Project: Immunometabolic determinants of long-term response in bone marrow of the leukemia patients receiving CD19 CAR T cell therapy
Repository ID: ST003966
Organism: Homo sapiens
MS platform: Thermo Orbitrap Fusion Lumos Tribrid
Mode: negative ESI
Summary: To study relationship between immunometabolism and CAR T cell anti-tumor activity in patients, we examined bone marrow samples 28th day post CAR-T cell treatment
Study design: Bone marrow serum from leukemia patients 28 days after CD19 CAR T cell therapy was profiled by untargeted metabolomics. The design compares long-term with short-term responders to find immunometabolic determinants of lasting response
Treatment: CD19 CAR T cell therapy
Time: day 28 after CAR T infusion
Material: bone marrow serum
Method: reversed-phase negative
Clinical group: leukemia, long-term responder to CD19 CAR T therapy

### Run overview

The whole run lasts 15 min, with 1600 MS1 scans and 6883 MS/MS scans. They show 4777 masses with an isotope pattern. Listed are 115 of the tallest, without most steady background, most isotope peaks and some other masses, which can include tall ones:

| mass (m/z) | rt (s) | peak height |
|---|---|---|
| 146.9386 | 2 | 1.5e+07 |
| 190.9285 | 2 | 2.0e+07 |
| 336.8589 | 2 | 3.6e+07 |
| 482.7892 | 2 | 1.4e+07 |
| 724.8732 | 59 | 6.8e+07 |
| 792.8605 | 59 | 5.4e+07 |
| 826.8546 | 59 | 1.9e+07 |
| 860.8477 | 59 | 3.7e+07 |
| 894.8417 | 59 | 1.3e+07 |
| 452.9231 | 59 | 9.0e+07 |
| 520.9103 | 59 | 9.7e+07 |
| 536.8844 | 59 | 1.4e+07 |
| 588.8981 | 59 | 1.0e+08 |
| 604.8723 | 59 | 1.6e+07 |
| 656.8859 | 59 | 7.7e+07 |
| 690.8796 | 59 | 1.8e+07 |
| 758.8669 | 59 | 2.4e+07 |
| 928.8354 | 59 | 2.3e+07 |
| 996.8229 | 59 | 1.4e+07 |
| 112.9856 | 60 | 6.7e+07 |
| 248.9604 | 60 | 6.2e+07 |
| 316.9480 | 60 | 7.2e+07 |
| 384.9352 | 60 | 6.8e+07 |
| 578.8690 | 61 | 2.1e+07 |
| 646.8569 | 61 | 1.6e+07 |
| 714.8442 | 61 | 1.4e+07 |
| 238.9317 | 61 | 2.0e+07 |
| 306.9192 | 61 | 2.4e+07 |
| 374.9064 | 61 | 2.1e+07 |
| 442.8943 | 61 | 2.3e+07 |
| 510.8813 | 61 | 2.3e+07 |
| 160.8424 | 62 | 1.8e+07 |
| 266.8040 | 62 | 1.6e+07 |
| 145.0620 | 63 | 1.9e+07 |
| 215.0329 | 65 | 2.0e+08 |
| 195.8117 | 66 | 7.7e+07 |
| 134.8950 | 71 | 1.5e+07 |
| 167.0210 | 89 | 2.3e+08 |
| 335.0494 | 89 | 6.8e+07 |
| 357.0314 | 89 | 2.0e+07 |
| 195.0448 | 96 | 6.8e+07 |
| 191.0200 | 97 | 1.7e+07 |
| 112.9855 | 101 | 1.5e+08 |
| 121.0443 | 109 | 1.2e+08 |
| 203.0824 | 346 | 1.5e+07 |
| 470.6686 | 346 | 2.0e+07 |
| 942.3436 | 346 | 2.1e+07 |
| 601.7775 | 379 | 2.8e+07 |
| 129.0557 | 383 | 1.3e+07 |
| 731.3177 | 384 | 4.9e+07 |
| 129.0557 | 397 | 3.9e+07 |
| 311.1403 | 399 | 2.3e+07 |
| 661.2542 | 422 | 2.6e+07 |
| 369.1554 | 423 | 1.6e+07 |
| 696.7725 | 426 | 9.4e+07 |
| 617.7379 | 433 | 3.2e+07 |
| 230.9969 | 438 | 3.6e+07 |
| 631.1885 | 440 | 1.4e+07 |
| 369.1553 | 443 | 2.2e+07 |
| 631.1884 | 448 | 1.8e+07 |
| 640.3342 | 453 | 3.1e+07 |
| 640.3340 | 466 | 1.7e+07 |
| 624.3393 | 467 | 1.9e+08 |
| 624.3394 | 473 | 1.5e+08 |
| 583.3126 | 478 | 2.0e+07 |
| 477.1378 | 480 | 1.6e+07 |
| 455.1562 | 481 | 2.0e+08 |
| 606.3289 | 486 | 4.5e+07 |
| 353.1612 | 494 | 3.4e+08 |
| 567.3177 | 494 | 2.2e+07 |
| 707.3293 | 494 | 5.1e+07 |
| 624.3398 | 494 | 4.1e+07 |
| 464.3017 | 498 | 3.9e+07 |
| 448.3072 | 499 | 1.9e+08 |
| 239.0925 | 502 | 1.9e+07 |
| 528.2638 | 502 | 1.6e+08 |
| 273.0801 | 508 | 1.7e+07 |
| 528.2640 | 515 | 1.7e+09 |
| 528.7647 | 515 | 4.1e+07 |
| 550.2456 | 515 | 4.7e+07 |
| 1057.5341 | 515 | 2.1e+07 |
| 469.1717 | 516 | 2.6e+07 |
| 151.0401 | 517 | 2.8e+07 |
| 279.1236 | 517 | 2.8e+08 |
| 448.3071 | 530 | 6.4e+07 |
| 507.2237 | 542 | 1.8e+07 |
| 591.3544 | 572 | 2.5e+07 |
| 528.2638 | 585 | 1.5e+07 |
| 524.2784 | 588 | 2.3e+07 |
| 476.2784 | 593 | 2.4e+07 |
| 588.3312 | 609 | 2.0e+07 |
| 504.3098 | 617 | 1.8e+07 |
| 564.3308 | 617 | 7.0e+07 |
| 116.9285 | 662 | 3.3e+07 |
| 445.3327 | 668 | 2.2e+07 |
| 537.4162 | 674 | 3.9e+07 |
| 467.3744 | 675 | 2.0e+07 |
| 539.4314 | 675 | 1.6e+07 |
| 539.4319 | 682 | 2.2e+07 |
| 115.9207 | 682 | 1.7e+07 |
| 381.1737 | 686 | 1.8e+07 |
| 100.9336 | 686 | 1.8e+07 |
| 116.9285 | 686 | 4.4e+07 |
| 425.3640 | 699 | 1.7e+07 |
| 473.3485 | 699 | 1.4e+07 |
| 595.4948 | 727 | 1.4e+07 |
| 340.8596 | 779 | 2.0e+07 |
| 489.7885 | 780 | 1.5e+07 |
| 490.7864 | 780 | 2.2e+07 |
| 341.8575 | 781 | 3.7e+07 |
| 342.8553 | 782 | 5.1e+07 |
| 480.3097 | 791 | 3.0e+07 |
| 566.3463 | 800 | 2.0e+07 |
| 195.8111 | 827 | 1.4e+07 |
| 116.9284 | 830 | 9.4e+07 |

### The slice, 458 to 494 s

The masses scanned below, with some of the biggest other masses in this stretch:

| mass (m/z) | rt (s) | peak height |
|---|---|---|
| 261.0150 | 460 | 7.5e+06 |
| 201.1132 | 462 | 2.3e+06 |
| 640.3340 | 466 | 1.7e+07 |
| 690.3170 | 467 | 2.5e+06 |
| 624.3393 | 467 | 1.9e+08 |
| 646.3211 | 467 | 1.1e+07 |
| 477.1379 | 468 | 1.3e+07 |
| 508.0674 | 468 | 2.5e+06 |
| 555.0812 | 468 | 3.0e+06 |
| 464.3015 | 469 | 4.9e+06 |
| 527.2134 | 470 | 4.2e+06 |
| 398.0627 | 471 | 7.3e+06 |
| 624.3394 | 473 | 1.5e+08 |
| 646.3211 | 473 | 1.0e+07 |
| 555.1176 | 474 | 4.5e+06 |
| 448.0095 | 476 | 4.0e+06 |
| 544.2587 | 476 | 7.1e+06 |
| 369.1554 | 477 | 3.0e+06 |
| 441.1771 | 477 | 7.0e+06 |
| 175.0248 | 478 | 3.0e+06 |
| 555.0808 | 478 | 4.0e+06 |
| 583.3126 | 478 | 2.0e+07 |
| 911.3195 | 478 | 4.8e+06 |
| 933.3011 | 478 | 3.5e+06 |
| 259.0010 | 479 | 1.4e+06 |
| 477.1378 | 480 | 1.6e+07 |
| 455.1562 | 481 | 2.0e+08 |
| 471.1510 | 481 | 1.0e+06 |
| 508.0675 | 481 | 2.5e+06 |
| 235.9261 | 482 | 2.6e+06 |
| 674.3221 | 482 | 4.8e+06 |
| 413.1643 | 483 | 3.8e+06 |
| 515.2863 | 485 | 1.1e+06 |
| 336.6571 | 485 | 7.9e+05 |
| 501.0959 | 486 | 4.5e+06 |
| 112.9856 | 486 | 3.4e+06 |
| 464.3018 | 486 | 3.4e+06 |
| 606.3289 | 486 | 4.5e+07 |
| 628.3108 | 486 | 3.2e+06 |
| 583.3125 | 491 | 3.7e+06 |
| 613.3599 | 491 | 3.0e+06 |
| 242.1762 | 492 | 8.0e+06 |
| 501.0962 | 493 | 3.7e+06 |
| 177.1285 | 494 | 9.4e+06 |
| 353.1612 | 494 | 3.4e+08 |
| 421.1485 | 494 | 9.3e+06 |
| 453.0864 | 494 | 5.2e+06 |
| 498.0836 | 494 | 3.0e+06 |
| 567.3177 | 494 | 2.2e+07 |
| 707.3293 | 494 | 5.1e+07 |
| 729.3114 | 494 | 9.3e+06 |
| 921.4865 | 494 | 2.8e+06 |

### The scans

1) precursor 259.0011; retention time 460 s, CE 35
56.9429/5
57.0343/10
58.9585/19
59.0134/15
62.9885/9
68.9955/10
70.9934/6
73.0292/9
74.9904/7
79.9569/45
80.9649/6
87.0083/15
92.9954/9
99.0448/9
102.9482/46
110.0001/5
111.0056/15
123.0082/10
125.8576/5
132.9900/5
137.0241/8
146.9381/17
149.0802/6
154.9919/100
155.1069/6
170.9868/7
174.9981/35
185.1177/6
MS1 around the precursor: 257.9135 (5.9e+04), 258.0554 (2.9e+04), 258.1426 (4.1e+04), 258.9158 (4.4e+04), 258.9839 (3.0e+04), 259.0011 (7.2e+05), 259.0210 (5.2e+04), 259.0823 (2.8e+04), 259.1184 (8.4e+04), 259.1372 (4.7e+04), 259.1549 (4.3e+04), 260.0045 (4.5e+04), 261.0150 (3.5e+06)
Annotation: Formula: undetermined. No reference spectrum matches.

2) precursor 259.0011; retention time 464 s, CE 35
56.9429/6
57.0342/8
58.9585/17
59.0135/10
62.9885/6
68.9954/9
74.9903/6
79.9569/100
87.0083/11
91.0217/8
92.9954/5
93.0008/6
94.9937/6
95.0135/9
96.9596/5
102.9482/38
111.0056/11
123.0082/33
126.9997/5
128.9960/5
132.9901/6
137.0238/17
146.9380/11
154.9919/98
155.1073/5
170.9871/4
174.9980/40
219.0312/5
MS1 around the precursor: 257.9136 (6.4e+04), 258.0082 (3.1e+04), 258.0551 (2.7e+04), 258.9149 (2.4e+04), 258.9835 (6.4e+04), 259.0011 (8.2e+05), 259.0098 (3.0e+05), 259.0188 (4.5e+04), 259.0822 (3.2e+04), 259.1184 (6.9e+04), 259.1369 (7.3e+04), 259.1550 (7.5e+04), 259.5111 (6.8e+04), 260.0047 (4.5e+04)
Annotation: Formula: undetermined. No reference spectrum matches.

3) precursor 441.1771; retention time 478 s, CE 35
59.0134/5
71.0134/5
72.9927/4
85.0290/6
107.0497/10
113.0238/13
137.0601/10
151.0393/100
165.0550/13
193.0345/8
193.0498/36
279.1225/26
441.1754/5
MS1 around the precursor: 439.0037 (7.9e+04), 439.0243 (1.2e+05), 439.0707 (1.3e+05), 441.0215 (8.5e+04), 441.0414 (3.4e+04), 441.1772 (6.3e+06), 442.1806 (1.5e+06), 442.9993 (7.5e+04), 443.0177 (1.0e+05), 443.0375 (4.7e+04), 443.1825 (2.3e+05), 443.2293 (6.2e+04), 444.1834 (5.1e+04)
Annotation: Ion C21H29O10-, likely [M-H]- of C21H30O10; structure open.
Annotated peaks: 441.1754 = C21H29O10- (precursor); 279.1225 = C15H19O5-; 193.0498 = C10H9O4-; 193.0345 = C6H9O7-; 165.0550 = C9H9O3-; 151.0393 = C8H7O3-; 137.0601 = C8H9O2-; 113.0238 = C5H5O3-; 107.0497 = C7H7O-; 85.0290 = C4H5O2-; 72.9927 = C2HO3-; 71.0134 = C3H3O2-; 59.0134 = C2H3O2-

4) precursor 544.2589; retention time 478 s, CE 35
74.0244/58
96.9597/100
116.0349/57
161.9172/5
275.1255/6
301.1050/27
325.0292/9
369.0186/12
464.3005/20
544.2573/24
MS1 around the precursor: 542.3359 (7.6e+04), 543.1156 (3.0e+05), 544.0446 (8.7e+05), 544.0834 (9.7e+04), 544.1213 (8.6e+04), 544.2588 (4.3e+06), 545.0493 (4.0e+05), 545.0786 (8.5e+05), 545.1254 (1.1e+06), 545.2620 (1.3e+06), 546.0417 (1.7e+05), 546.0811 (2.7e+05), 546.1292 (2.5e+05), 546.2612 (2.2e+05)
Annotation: Ion C26H42NO9S-, likely [M-H]- of C26H43NO9S; structure open. Likely class: Steroids and steroid derivatives.
Annotated peaks: 544.2573 = C26H42NO9S- (precursor); 464.3005 = C26H42NO6- loss of SO3; 116.0349 = C4H6NO3-; 96.9597 = HO4S-; 74.0244 = C2H4NO2-

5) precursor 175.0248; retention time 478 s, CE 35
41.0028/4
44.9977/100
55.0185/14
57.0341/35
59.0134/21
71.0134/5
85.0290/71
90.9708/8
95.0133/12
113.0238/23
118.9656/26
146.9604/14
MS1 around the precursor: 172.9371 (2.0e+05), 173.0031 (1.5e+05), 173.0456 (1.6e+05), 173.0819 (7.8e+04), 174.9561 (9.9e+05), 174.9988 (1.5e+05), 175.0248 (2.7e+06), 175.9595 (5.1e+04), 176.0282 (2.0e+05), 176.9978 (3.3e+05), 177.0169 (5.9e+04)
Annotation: The ion is C6H7O6-.
Annotated peaks: 113.0238 = C5H5O3- loss of CH2O3; 95.0133 = C5H3O2- loss of CH4O4; 85.0290 = C4H5O2- loss of C2H2O4; 71.0134 = C3H3O2-; 59.0134 = C2H3O2-; 57.0341 = C3H5O-; 55.0185 = C3H3O-; 44.9977 = CHO2-; 41.0028 = C2HO-

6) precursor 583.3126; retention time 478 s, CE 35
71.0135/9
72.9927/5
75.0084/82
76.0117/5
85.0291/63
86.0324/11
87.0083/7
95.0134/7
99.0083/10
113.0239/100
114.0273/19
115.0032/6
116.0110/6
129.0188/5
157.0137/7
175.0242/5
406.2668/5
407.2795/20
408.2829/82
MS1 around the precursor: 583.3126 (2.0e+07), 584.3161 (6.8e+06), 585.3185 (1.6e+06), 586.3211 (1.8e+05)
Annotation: Ion C30H47O11-, likely [M-H]- of C30H48O11; structure open.
Annotated peaks: 175.0242 = C6H7O6-; 157.0137 = C6H5O5-; 129.0188 = C5H5O4-; 115.0032 = C4H3O4-; 113.0239 = C5H5O3-; 99.0083 = C4H3O3-; 95.0134 = C5H3O2-; 87.0083 = C3H3O3-; 85.0291 = C4H5O2-; 75.0084 = C2H3O3-; 72.9927 = C2HO3-; 71.0135 = C3H3O2-

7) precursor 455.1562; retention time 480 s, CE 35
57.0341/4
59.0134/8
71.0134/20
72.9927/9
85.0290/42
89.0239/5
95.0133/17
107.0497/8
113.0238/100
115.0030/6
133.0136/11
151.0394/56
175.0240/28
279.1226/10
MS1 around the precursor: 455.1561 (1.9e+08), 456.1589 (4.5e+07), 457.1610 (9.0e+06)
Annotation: The ion is C21H27O11-.
Annotated peaks: 279.1226 = C15H19O5-; 175.0240 = C6H7O6-; 151.0394 = C8H7O3-; 133.0136 = C4H5O5-; 115.0030 = C4H3O4-; 113.0238 = C5H5O3-; 107.0497 = C7H7O-; 95.0133 = C5H3O2-; 89.0239 = C3H5O3-; 85.0290 = C4H5O2-; 72.9927 = C2HO3-; 71.0134 = C3H3O2-; 59.0134 = C2H3O2-; 57.0341 = C3H5O-

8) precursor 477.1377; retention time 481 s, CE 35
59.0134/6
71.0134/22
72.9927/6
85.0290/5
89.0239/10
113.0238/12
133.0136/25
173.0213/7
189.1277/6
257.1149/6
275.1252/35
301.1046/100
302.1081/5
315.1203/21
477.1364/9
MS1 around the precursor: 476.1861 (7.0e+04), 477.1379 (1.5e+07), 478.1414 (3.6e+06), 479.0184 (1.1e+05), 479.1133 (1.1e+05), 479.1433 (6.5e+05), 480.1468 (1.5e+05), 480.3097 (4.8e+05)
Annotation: Ion C21H26NaO11-, likely [M+Na-2H]- of C21H28O11; structure open. This ion alone may not settle the call.
Annotated peaks: 477.1364 = C21H26NaO11- (precursor); 315.1203 = C16H20NaO5-; 301.1046 = C15H18NaO5-; 275.1252 = C14H20NaO4-; 257.1149 = C14H18NaO3-; 189.1277 = C13H17O-; 173.0213 = C8H6NaO3-; 133.0136 = C4H5O5-; 113.0238 = C5H5O3-; 89.0239 = C3H5O3-; 85.0290 = C4H5O2-; 72.9927 = C2HO3-; 71.0134 = C3H3O2-; 59.0134 = C2H3O2-

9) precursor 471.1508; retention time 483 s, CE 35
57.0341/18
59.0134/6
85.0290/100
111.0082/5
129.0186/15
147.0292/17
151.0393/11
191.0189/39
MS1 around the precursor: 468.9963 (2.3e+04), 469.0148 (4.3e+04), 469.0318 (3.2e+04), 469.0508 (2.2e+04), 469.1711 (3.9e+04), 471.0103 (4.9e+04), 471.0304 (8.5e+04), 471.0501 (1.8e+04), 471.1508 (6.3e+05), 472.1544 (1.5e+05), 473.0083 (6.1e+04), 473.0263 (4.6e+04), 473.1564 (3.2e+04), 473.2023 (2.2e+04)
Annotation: Ion C21H27O12-, likely [M-H]- of C21H28O12; structure open.
Structure candidates for C21H28O12 [M-H]-, most likely first: CC(C=CC1(O)C(C)=CC(=O)CC1(C)COC(=O)C(O)C(O)C(O)C(O)C(=O)O)=CC(=O)O (in silico) 0.06; Deoxynivalenol 3-glucuronide, CC1=CC2OC3C(OC4OC(C(=O)O)C(O)C(O)C4O)CC(C)(C34CO4)C2(CO)C(O)C1=O 0.04; something else 0.90
Annotated peaks: 191.0189 = C6H7O7-; 151.0393 = C8H7O3-; 147.0292 = C5H7O5-; 129.0186 = C5H5O4-; 111.0082 = C5H3O3-; 85.0290 = C4H5O2-; 59.0134 = C2H3O2-; 57.0341 = C3H5O-

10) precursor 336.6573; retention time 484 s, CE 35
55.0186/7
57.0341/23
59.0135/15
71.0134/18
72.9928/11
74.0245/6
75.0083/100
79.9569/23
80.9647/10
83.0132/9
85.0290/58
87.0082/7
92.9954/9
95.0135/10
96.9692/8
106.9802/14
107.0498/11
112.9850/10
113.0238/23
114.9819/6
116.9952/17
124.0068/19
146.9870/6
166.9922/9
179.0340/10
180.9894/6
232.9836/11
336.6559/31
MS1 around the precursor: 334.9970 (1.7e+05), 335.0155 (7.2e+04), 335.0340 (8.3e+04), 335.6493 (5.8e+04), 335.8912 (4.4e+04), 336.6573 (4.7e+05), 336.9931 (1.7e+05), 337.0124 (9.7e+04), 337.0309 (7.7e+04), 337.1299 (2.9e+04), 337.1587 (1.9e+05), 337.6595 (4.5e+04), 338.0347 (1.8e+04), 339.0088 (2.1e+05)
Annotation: Formula: undetermined. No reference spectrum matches. The spectrum may be mixed.

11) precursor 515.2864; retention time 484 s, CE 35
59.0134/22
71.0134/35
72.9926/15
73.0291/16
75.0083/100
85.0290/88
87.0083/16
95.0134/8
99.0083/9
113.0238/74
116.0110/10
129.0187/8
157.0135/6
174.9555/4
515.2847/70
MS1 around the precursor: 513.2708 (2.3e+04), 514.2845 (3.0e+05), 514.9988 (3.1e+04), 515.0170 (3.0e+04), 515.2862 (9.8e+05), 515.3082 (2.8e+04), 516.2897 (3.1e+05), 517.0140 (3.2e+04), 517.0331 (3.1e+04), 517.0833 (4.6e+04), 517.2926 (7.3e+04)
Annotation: The ion is C26H43O10-.
Annotated peaks: 515.2847 = C26H43O10- (precursor); 157.0135 = C6H5O5-; 129.0187 = C5H5O4-; 113.0238 = C5H5O3-; 99.0083 = C4H3O3-; 95.0134 = C5H3O2-; 87.0083 = C3H3O3-; 85.0290 = C4H5O2-; 75.0083 = C2H3O3-; 73.0291 = C3H5O2-; 72.9926 = C2HO3-; 71.0134 = C3H3O2-; 59.0134 = C2H3O2-

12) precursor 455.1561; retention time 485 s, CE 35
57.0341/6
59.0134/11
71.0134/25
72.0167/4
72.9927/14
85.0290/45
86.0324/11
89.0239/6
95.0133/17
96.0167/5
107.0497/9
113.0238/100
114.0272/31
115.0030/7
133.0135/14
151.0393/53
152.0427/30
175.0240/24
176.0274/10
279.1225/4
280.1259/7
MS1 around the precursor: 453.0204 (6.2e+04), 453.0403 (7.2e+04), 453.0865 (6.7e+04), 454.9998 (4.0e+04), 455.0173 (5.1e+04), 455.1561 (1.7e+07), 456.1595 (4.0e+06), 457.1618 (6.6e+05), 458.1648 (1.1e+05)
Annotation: Comes out with scan 8, and together they fit one molecule, C21H28O11, as [M+Na-2H]- there and [M-H]- here. That would make the ion C21H27O11-.
Annotated peaks: 279.1225 = C15H19O5-; 175.0240 = C6H7O6-; 151.0393 = C8H7O3-; 133.0135 = C4H5O5-; 115.0030 = C4H3O4-; 113.0238 = C5H5O3-; 107.0497 = C7H7O-; 95.0133 = C5H3O2-; 89.0239 = C3H5O3-; 85.0290 = C4H5O2-; 72.9927 = C2HO3-; 71.0134 = C3H3O2-; 59.0134 = C2H3O2-; 57.0341 = C3H5O-

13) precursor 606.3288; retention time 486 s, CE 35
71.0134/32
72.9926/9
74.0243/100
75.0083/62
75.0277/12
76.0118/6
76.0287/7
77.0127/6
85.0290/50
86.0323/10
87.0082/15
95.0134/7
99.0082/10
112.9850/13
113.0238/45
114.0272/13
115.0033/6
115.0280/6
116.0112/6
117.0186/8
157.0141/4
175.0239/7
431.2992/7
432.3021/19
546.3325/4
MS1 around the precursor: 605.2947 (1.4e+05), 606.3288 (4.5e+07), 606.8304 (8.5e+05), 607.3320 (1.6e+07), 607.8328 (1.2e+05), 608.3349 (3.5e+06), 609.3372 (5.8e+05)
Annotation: Ion C32H48NO10-, likely [M-H]- of C32H49NO10; structure open. Likely class: Steroids and steroid derivatives.
Structure candidates for C32H49NO10 [M-H]-, most likely first: CC(CCC(=O)NCC(=O)O)C1CCC2C3CC=C4CC(OC5OC(C(=O)O)C(O)C(O)C5O)CCC4(C)C3CCC12C (in silico) 0.17; something else 0.83
Annotated peaks: 432.3021 = C30H40O2-•; 431.2992 = C23H43O7-; 175.0239 = C6H7O6-; 157.0141 = C6H5O5-; 117.0186 = C4H5O4-; 115.0033 = C4H3O4-; 113.0238 = C5H5O3-; 99.0082 = C4H3O3-; 95.0134 = C5H3O2-; 87.0082 = C3H3O3-; 85.0290 = C4H5O2-; 75.0083 = C2H3O3-; 74.0243 = C2H4NO2-; 72.9926 = C2HO3-; 71.0134 = C3H3O2-

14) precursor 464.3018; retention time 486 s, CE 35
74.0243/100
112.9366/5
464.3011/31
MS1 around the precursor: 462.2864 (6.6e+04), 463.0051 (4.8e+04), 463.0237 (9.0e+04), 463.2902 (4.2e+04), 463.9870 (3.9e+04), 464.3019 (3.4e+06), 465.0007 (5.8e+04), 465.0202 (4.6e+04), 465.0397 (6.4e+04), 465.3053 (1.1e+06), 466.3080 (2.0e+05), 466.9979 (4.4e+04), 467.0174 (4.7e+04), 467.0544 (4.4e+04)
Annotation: The ion is C26H42NO6-. Possibly formed in the source.
Annotated peaks: 464.3011 = C26H42NO6- (precursor); 74.0243 = C2H4NO2-

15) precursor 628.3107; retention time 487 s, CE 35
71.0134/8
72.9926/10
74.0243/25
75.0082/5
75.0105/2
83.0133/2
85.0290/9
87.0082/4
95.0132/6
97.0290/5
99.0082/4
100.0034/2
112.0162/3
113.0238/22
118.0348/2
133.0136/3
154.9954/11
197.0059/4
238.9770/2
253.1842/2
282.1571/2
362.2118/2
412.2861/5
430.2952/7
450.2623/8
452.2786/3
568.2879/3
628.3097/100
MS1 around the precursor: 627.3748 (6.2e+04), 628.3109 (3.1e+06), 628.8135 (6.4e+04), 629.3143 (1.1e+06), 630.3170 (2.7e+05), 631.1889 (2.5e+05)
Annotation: Comes out with scan 13, and the two masses fit one molecule, C32H49NO10, as [M-H]- there and [M+Na-2H]- here. The ion is then C32H47NNaO10-.
Annotated peaks: 628.3097 = C32H47NNaO10- (precursor); 452.2786 = C28H38NO4-; 450.2623 = C28H36NO4-; 430.2952 = C26H40NO4-; 197.0059 = C6H6NaO6-; 154.9954 = C4H4NaO5-; 133.0136 = C4H5O5-; 113.0238 = C5H5O3-; 100.0034 = C3H2NO3-; 99.0082 = C4H3O3-; 97.0290 = C5H5O2-; 95.0132 = C5H3O2-; 87.0082 = C3H3O3-; 85.0290 = C4H5O2-; 83.0133 = C4H3O2-; 75.0082 = C2H3O3-; 74.0243 = C2H4NO2-; 72.9926 = C2HO3-; 71.0134 = C3H3O2-

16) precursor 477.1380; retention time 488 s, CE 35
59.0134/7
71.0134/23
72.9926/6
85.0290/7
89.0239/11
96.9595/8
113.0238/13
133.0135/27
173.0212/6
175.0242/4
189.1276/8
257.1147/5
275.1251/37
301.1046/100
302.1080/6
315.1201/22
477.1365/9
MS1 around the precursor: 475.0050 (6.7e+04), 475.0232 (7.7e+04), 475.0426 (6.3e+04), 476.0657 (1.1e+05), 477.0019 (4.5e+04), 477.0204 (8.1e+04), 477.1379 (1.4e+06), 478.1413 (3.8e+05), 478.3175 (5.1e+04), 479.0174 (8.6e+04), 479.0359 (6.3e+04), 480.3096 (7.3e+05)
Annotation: Ion C21H26NaO11-, likely [M+Na-2H]- of C21H28O11; structure open. This ion alone may not settle the call.
Annotated peaks: 477.1365 = C21H26NaO11- (precursor); 315.1201 = C16H20NaO5-; 301.1046 = C15H18NaO5-; 275.1251 = C14H20NaO4-; 257.1147 = C14H18NaO3-; 189.1276 = C13H17O-; 175.0242 = C6H7O6-; 173.0212 = C8H6NaO3-; 133.0135 = C4H5O5-; 113.0238 = C5H5O3-; 89.0239 = C3H5O3-; 85.0290 = C4H5O2-; 72.9926 = C2HO3-; 71.0134 = C3H3O2-; 59.0134 = C2H3O2-

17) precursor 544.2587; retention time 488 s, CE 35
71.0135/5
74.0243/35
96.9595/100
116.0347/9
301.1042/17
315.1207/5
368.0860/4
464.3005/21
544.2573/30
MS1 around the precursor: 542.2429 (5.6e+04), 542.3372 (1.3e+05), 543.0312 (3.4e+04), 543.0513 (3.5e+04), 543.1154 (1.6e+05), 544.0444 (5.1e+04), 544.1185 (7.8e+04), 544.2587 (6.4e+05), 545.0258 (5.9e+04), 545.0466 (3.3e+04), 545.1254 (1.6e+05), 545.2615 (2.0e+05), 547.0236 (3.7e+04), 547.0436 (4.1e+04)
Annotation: Ion C26H42NO9S-, likely [M-H]- of C26H43NO9S; structure open.
Annotated peaks: 544.2573 = C26H42NO9S- (precursor); 464.3005 = C26H42NO6- loss of SO3; 116.0347 = C4H6NO3-; 96.9595 = HO4S-; 74.0243 = C2H4NO2-; 71.0135 = C3H3O2-

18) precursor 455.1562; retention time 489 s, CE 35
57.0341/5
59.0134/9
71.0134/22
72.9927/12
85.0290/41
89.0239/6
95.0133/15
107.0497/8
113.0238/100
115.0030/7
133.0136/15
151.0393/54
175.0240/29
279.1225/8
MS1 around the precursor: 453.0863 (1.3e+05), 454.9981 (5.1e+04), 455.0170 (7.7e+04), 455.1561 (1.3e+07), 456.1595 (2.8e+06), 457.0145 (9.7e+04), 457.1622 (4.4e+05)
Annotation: Elutes with scan 8, and the two masses fit one molecule, C21H28O11, as [M+Na-2H]- there and [M-H]- here. So this ion is probably C21H27O11-.
Annotated peaks: 279.1225 = C15H19O5-; 175.0240 = C6H7O6-; 151.0393 = C8H7O3-; 133.0136 = C4H5O5-; 115.0030 = C4H3O4-; 113.0238 = C5H5O3-; 107.0497 = C7H7O-; 95.0133 = C5H3O2-; 89.0239 = C3H5O3-; 85.0290 = C4H5O2-; 72.9927 = C2HO3-; 71.0134 = C3H3O2-; 59.0134 = C2H3O2-; 57.0341 = C3H5O-

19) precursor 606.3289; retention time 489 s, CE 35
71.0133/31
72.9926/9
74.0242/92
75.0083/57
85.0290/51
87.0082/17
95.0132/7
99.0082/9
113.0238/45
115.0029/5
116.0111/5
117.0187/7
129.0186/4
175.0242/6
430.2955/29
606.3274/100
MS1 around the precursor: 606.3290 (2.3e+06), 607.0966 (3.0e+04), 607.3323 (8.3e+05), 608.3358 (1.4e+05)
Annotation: Ion C32H48NO10-, likely [M-H]- of C32H49NO10; structure open.
Structure candidates for C32H49NO10 [M-H]-, most likely first: CC(CCC(=O)NCC(=O)O)C1CCC2C3CC=C4CC(OC5OC(C(=O)O)C(O)C(O)C5O)CCC4(C)C3CCC12C (in silico) 0.17; something else 0.83
Annotated peaks: 606.3274 = C32H48NO10- (precursor); 175.0242 = C6H7O6-; 129.0186 = C5H5O4-; 117.0187 = C4H5O4-; 115.0029 = C4H3O4-; 113.0238 = C5H5O3-; 99.0082 = C4H3O3-; 95.0132 = C5H3O2-; 87.0082 = C3H3O3-; 85.0290 = C4H5O2-; 75.0083 = C2H3O3-; 74.0242 = C2H4NO2-; 72.9926 = C2HO3-; 71.0133 = C3H3O2-

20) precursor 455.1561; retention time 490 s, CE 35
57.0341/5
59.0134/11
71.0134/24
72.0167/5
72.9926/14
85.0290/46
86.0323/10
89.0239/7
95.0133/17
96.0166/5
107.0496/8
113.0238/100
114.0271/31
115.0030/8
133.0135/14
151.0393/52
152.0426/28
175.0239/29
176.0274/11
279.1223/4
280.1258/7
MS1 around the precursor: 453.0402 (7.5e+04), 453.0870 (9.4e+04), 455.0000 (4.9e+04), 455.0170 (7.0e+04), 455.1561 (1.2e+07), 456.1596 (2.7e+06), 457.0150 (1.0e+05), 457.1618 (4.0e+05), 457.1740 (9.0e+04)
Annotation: Appears at about the same time as scan 8, and together they fit one molecule, C21H28O11, as [M+Na-2H]- there and [M-H]- here. The ion is then C21H27O11-.
Annotated peaks: 279.1223 = C15H19O5-; 175.0239 = C6H7O6-; 151.0393 = C8H7O3-; 133.0135 = C4H5O5-; 115.0030 = C4H3O4-; 113.0238 = C5H5O3-; 107.0496 = C7H7O-; 95.0133 = C5H3O2-; 89.0239 = C3H5O3-; 85.0290 = C4H5O2-; 72.9926 = C2HO3-; 71.0134 = C3H3O2-; 59.0134 = C2H3O2-; 57.0341 = C3H5O-

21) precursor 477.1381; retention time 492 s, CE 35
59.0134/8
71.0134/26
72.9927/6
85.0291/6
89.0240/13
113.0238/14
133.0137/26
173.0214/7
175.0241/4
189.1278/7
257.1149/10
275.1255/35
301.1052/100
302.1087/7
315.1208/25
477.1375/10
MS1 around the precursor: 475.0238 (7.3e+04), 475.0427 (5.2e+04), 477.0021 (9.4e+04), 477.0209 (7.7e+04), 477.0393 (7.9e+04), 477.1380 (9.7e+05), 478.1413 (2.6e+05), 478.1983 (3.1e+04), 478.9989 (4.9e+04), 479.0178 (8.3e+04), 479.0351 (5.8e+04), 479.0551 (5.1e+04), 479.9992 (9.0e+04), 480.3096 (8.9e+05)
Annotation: The ion is C21H26NaO11-. This ion alone may not settle the call.

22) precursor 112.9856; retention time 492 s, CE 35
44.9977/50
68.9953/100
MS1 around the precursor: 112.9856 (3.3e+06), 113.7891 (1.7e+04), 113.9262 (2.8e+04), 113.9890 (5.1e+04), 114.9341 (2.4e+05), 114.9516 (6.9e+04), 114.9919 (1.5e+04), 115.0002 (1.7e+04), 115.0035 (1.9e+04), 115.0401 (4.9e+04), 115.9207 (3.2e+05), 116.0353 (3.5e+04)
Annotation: [M-H]- of C2HF3O2, probably Trifluoroacetic acid, O=C(O)C(F)(F)F.
Structure candidates for C2HF3O2 [M-H]-, most likely first: Trifluoroacetic acid, O=C(O)C(F)(F)F 0.81; something else 0.19
Annotated peaks: 68.9953 = CF3- loss of CO2

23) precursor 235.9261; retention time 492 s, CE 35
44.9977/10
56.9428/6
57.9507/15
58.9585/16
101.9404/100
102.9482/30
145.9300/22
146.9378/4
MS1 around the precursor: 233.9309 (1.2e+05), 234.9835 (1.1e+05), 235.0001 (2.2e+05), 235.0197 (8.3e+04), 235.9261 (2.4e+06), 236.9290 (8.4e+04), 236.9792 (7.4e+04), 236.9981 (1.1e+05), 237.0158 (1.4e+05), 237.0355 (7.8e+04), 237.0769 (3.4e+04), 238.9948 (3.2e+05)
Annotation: Likely inorganic or metal-containing ion.

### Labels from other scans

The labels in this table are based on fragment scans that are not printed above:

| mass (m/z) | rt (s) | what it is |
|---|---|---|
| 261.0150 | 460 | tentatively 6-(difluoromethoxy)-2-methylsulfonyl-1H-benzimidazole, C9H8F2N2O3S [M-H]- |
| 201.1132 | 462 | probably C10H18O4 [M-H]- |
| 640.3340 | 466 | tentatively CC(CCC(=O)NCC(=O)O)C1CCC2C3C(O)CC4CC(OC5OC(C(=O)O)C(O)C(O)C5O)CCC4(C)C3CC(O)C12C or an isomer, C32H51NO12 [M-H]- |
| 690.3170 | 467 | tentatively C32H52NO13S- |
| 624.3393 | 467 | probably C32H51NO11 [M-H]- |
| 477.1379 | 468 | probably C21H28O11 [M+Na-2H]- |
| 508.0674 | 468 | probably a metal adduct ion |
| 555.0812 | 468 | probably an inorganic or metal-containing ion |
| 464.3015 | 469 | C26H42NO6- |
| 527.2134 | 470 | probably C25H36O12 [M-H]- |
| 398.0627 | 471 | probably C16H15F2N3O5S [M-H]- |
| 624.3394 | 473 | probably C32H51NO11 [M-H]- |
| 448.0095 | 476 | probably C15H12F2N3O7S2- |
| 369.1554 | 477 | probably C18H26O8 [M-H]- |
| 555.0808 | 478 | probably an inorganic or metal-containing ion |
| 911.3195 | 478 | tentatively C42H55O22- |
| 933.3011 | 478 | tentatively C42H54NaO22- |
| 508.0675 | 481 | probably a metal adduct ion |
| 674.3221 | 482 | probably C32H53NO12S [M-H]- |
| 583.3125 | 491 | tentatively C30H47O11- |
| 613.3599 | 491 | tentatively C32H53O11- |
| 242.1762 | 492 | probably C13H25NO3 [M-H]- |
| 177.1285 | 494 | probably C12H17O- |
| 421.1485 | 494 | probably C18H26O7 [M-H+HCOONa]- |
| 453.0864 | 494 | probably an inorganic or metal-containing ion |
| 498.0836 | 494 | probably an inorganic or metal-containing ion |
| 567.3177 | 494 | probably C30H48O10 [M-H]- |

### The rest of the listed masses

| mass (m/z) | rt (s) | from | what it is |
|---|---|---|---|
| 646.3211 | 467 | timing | probably [M+Na-2H]- of the molecule that gives 624.3393 (C32H51NO11) |
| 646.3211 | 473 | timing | probably [M+Na-2H]- of the molecule that gives 624.3394 (C32H51NO11) |
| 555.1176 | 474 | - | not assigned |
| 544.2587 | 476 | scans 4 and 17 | probably C26H43NO9S [M-H]- |
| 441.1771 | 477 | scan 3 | probably C21H30O10 [M-H]- |
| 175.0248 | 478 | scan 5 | C6H7O6- |
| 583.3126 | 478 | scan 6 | probably C30H48O11 [M-H]- |
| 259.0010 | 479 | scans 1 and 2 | not assigned |
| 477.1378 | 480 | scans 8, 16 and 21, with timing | probably [M+Na-2H]- of the molecule that gives 455.1562 (C21H28O11) |
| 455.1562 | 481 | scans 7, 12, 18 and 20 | probably C21H28O11 [M-H]- |
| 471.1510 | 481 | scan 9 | probably C21H28O12 [M-H]- |
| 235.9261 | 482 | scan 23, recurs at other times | probably an inorganic or metal-containing ion (perhaps background, or a peak's tail) |
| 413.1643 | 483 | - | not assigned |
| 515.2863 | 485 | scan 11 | C26H43O10- |
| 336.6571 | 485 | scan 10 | not assigned |
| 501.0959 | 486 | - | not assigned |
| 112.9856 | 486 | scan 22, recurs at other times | likely Trifluoroacetic acid, C2HF3O2 [M-H]-, usually a lab contaminant (perhaps background, or a peak's tail) |
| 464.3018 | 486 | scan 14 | C26H42NO6- |
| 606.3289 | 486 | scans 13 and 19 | probably C32H49NO10 [M-H]- |
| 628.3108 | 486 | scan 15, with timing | probably [M+Na-2H]- of the molecule that gives 606.3289 (C32H49NO10) |
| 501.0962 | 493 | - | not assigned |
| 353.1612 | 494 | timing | probably [M-H]- of the molecule that gives 421.1485 (C18H26O7) |
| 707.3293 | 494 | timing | probably [2M-H]- of the molecule that gives 421.1485 (C18H26O7) |
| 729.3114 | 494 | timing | probably [2M+Na-2H]- of the molecule that gives 421.1485 (C18H26O7) |
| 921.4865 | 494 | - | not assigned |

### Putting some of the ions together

- At 467 s, 2 masses probably come from one molecule, C32H51NO11: 624.3393 [M-H]- and 646.3211 [M+Na-2H]-.
- At 473 s, 2 masses probably come from one molecule, C32H51NO11: 624.3394 [M-H]- and 646.3211 [M+Na-2H]-.
- At 481 s, 2 masses probably come from one molecule, C21H28O11: 455.1562 [M-H]- and 477.1378 [M+Na-2H]-.
- At 486 s, 2 masses probably come from one molecule, C32H49NO10: 606.3289 [M-H]- and 628.3108 [M+Na-2H]-.
- At 494 s, 4 masses probably come from one molecule, C18H26O7: 421.1485 [M-H+HCOONa]-, 353.1612 [M-H]-, 707.3293 [2M-H]- and 729.3114 [2M+Na-2H]-.